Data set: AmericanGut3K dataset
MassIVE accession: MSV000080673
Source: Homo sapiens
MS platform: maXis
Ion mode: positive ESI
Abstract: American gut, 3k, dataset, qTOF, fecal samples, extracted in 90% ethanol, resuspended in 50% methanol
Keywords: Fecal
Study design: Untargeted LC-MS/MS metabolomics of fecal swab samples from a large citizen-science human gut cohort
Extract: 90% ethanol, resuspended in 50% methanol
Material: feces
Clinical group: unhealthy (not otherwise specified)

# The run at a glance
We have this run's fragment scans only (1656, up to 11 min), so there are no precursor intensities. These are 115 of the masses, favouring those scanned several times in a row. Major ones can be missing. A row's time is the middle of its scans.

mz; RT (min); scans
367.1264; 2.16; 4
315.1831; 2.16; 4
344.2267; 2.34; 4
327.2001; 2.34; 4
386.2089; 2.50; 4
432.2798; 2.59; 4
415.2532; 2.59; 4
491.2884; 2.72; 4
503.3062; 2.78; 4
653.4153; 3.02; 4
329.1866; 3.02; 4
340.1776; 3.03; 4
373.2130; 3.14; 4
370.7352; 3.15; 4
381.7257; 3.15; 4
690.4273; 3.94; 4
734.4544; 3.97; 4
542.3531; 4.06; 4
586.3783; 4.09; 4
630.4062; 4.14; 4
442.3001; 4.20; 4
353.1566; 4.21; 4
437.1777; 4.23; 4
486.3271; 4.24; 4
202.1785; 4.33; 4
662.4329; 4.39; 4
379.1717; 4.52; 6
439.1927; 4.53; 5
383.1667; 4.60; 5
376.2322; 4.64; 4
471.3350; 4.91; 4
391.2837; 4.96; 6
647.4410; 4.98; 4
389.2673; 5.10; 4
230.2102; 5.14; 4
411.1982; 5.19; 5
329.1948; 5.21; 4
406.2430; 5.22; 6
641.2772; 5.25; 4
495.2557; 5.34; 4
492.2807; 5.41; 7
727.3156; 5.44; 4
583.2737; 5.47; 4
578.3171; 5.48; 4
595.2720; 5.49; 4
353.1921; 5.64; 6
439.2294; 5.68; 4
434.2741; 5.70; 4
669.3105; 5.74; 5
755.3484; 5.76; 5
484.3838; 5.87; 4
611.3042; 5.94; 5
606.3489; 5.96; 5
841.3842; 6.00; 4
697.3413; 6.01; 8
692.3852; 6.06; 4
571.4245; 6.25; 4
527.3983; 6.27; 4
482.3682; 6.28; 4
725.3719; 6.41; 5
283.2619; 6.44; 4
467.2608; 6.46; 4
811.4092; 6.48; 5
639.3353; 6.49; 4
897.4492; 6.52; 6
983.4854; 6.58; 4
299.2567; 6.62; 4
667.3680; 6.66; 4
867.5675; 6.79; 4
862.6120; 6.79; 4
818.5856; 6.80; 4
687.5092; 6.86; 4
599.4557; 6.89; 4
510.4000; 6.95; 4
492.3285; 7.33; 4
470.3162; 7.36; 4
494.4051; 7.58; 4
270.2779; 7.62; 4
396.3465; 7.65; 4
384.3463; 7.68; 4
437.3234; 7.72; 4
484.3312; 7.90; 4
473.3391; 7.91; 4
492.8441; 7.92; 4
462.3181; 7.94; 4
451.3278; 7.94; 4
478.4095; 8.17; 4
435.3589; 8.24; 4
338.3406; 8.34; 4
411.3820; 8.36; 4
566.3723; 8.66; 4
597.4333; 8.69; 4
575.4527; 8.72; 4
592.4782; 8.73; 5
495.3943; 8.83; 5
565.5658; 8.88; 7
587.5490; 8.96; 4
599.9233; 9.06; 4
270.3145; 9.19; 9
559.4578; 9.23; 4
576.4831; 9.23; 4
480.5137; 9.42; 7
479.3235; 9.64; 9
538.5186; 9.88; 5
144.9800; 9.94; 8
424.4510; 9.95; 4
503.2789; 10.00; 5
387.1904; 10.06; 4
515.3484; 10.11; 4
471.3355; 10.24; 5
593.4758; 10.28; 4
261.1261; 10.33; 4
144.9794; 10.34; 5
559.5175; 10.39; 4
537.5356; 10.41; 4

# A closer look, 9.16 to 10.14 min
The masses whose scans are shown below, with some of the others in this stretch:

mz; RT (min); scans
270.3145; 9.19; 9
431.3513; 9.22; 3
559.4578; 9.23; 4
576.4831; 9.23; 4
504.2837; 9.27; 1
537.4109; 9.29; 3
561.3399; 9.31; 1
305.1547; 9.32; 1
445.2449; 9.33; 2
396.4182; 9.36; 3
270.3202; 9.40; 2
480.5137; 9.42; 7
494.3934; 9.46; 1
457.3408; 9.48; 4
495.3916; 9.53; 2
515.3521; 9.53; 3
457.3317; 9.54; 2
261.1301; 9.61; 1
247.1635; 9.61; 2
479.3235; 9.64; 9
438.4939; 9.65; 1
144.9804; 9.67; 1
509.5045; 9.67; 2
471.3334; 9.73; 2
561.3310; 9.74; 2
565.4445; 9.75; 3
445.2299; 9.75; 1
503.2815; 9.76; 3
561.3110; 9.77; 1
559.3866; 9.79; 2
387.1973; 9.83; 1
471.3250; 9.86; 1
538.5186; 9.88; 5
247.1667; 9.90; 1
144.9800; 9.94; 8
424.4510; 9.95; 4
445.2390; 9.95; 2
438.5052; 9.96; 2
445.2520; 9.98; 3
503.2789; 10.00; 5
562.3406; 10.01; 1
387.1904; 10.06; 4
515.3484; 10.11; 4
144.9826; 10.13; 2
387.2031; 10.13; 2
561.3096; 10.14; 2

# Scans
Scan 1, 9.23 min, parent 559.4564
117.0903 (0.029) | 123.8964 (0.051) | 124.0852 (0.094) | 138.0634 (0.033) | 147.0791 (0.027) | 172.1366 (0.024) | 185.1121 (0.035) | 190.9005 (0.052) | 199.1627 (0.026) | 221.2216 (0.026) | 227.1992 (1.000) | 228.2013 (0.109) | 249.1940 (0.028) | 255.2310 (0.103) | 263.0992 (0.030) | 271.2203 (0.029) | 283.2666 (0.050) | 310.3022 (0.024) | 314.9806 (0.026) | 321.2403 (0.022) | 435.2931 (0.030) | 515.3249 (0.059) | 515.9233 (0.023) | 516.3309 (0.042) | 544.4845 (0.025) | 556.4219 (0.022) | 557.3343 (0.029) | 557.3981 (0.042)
Likely formula C32H62O7 ([M+H]+, ion C32H63O7+). A better scan would help confirm this. Confidence 0.84.
Fragment ions:
  m/z 227.1992 C14H27O2+
  m/z 255.2310 C16H31O2+
Ranked candidates:
  CCCCCCCCCCCC(=O)OCCOCCOCCOCCOC(=O)CCCCCCCCCCC as [M+H]+ 45%
  CCCCCCCCCCCC(=O)OCCOCCOCCOCCOCCOCCOCCCCCCCC as [M+H-H2O]+ 7%
  other 48%

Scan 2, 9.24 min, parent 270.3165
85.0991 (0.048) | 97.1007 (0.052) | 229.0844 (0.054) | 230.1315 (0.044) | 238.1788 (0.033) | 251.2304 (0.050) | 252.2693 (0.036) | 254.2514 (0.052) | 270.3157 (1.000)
Best ion formula, uncertain: C18H40N+.

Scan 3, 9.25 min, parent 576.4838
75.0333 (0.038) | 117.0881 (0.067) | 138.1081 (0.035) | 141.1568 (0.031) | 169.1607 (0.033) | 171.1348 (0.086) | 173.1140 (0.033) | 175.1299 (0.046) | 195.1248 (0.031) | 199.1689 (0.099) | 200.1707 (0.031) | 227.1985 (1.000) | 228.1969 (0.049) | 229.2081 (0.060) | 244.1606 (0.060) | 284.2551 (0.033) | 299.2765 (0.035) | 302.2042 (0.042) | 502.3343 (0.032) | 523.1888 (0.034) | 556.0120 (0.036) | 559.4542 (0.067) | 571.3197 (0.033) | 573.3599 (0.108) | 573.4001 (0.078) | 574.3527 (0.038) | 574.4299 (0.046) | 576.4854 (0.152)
Appears at about the same time as scan 1, and together they fit one molecule, C32H62O7, as [M+H]+ there and [M+NH4]+ here. The ion is then C32H66NO7+.

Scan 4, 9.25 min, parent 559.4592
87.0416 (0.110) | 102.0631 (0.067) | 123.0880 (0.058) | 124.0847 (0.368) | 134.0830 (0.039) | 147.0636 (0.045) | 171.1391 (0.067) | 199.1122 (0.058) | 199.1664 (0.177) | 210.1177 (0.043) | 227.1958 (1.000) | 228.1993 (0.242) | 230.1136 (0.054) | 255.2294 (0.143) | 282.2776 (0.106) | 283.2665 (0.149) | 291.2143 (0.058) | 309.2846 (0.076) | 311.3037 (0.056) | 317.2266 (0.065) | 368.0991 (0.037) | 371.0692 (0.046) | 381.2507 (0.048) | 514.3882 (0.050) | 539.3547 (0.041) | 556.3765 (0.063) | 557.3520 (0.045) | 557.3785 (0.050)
Best ion formula, uncertain: C32H63O7+. A better scan would help confirm this. Some main peaks are unassigned, so the spectrum may be mixed.

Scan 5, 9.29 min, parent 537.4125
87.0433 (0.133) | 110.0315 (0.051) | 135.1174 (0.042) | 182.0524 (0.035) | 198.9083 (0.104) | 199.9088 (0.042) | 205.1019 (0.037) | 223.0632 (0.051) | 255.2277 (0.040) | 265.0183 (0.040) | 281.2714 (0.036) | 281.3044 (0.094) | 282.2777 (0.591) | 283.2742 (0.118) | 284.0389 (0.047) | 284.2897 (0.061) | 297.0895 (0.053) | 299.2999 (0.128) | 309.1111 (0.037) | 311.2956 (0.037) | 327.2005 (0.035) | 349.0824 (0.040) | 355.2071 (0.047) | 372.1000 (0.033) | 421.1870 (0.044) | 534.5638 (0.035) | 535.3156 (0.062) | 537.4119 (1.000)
Best ion formula, uncertain: C30H58NaO6+. Another ion of the same compound would help confirm this.

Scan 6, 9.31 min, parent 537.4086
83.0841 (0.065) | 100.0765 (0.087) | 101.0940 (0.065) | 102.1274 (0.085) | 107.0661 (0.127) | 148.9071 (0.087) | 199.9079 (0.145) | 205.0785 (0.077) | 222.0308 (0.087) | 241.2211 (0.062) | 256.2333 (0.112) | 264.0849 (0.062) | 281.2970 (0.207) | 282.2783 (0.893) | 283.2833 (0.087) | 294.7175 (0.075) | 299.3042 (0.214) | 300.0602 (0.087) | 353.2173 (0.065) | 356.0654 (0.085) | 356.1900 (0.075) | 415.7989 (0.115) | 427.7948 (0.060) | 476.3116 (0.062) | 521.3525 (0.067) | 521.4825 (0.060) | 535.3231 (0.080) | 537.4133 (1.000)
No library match. No confident formula. Fragments with one fitting formula: 102.1274 C6H16N+, 100.0765 C5H10NO+.

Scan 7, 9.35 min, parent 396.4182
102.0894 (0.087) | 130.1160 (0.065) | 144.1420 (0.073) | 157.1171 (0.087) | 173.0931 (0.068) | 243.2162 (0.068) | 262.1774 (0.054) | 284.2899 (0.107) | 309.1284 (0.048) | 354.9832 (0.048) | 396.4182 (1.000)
Best ion formula, uncertain: C26H54NO+.

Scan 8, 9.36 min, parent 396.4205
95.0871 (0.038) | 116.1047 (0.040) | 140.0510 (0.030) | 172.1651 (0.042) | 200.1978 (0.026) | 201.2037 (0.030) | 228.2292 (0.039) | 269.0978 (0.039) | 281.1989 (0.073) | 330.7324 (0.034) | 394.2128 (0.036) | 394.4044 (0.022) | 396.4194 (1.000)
Best ion formula, uncertain: C26H54NO+. A better scan would help confirm this.

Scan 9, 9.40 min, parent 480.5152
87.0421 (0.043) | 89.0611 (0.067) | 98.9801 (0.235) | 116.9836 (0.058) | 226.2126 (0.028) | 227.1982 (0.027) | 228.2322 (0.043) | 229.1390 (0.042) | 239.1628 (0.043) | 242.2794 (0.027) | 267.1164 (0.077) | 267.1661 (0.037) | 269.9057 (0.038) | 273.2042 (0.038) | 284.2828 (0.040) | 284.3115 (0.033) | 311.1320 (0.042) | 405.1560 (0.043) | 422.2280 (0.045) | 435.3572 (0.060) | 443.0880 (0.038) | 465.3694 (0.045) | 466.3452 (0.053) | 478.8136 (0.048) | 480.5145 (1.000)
Best ion formula, uncertain: C32H66NO+. A better scan would help confirm this.

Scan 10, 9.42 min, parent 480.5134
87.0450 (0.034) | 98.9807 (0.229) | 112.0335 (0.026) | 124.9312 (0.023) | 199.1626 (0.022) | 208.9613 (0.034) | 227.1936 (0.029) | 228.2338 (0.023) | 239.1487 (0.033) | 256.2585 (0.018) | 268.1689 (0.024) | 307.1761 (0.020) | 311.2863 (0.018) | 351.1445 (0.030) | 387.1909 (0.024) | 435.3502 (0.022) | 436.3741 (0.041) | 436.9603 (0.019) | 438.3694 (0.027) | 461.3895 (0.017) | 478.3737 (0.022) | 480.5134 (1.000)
Best ion formula, uncertain: C32H66NO+. A better scan would help confirm this.

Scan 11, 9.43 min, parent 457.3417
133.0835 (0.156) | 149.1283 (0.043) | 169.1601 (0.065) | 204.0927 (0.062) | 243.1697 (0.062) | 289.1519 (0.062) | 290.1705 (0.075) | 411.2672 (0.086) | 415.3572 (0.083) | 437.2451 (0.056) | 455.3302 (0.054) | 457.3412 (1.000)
Best ion formula, uncertain: C28H45N2O3+. A better scan would help confirm this.

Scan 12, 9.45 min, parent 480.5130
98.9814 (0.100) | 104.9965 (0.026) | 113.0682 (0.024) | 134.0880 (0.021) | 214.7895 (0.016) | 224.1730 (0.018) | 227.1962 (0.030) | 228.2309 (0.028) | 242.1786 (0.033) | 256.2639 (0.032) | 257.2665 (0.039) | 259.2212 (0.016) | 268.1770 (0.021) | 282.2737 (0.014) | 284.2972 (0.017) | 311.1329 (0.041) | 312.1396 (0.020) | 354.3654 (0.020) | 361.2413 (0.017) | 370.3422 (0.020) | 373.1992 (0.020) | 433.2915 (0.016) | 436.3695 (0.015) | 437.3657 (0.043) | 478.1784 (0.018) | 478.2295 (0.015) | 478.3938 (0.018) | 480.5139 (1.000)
Best ion formula, uncertain: C32H66NO+.

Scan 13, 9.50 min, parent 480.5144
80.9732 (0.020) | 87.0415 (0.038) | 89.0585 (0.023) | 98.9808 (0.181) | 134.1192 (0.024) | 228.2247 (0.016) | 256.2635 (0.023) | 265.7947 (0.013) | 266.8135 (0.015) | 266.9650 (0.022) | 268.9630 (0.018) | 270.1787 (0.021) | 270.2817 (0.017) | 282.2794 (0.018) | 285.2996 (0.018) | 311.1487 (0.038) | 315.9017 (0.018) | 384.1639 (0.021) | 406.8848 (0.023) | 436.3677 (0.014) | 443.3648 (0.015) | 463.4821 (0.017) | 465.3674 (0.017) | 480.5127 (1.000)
Best ion formula, uncertain: C32H66NO+. A better scan would help confirm this.

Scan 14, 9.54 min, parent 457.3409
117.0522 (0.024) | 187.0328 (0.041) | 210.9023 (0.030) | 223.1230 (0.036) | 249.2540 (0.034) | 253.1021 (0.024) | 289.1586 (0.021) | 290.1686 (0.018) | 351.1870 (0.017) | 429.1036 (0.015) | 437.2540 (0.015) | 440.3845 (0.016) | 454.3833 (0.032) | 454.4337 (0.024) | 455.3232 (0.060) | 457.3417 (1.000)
Best ion formula, uncertain: C28H45N2O3+. A better scan would help confirm this.

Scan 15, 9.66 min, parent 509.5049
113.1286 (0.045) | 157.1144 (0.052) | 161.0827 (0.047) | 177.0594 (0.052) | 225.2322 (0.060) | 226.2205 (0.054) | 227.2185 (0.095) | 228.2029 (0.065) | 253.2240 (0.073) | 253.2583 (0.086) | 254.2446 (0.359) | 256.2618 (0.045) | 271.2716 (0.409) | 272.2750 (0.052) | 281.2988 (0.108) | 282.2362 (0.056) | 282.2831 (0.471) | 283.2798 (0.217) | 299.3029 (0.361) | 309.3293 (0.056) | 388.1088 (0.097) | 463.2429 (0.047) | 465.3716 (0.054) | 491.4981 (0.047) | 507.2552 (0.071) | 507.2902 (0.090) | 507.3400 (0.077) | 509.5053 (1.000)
Best ion formula, uncertain: C32H65N2O2+. A better scan would help confirm this.

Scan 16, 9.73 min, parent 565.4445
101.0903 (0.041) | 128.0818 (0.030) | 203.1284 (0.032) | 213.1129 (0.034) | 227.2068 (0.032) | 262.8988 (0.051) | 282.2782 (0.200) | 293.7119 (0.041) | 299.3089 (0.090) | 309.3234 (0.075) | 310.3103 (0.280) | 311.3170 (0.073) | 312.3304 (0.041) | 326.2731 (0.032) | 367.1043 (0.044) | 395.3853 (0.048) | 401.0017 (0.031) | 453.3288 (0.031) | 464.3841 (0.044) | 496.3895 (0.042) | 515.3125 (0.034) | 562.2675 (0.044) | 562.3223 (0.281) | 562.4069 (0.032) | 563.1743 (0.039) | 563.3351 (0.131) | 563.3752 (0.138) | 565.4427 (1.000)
Best ion formula, uncertain: C32H62NaO6+. Another ion of the same compound would help confirm this.

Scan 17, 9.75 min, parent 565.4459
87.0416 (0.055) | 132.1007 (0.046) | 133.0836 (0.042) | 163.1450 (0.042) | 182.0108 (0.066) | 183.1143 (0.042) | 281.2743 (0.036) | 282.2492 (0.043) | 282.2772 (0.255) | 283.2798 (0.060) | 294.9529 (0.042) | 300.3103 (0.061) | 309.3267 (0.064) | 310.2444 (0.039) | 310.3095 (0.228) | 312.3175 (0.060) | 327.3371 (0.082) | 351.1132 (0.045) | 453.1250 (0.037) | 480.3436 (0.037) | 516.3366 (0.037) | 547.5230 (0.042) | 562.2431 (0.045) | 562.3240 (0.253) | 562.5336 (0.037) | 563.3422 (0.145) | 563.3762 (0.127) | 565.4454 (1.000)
Best ion formula, uncertain: C32H62NaO6+. Another ion of the same compound would help confirm this.

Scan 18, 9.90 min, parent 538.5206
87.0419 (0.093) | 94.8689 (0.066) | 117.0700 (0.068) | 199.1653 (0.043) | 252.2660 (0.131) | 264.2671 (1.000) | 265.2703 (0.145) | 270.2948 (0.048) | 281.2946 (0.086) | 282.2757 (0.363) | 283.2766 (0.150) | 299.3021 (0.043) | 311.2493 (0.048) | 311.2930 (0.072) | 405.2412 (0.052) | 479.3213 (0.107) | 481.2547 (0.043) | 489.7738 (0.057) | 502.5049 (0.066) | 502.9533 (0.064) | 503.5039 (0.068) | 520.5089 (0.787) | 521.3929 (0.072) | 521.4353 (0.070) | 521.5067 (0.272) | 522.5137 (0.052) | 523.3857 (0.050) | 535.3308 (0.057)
Likely the lipid Cer 34:1;O2 (C34H67NO3, [M+H]+). A better scan would help confirm this. Confidence 0.70.
Fragment ions:
  m/z 117.0700 C9H9+
  m/z 264.2671 C18H34N+
  m/z 311.2930 C20H39O2+
  m/z 520.5089 C34H66NO2+

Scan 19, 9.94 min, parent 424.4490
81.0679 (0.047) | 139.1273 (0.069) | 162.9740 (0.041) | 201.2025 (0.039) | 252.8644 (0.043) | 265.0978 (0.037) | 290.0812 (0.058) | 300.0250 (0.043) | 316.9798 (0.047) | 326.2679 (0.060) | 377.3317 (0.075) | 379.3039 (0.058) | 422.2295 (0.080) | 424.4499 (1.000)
Best ion formula, uncertain: C28H58NO+. A better scan would help confirm this.

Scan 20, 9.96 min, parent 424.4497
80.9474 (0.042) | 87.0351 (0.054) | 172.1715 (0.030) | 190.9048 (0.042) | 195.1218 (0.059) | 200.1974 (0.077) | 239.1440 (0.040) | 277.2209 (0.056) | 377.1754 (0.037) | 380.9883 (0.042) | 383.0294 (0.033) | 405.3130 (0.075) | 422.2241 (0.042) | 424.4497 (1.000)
Best ion formula, uncertain: C28H58NO+. A better scan would help confirm this.

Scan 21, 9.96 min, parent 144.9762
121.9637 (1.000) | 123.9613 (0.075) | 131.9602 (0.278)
Reads as inorganic or metal-containing ion. Confidence 0.80.

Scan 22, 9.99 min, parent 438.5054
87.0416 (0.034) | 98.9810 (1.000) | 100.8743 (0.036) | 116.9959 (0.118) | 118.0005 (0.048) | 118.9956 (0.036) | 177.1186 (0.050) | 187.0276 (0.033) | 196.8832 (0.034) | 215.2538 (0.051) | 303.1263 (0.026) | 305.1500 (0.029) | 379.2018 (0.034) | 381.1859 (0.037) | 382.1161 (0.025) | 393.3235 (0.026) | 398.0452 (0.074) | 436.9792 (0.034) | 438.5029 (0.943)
Reads as inorganic or metal-containing ion. A better scan would help confirm this. Confidence 0.75.

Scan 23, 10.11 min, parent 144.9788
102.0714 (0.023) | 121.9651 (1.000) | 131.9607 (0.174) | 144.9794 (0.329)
Reads as inorganic or metal-containing ion. A better scan would help confirm this. Confidence 0.62.

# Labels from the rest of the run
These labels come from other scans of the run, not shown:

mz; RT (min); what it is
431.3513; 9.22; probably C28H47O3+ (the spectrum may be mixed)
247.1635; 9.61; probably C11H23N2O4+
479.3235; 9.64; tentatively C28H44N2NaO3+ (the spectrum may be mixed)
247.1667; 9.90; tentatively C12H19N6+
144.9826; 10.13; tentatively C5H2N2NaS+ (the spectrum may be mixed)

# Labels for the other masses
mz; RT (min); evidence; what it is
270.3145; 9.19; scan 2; tentatively C18H40N+
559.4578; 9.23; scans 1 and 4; probably C32H62O7 [M+H]+
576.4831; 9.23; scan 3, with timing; probably [M+NH4]+ of the molecule that gives 559.4578 (C32H62O7)
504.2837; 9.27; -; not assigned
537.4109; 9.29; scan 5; tentatively C30H58NaO6+
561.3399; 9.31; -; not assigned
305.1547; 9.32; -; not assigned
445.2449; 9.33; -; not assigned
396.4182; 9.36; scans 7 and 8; tentatively C26H54NO+
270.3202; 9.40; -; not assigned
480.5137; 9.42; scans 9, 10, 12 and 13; tentatively C32H66NO+
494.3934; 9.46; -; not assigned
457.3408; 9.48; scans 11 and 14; tentatively C28H45N2O3+
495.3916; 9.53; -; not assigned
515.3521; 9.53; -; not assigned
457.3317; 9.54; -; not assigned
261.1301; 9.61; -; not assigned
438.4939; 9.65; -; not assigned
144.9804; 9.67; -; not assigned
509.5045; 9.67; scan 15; tentatively C32H65N2O2+
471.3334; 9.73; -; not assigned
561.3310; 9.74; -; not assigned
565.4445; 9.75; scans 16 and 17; tentatively C32H62NaO6+
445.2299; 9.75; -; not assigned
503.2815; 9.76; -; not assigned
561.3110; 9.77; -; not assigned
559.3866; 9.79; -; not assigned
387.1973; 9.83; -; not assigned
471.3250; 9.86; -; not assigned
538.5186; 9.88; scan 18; likely Cer 34:1;O2, C34H67NO3 [M+H]+
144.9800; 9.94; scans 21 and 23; probably an inorganic or metal-containing ion
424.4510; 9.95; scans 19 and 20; tentatively C28H58NO+
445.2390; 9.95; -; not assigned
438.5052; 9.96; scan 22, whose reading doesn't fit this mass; not assigned
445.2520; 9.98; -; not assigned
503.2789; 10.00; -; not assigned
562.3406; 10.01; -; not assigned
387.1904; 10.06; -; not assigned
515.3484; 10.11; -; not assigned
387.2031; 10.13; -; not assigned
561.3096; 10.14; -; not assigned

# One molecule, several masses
- At 9.23 min, 2 masses probably come from one molecule, C32H62O7: 559.4578 [M+H]+ and 576.4831 [M+NH4]+.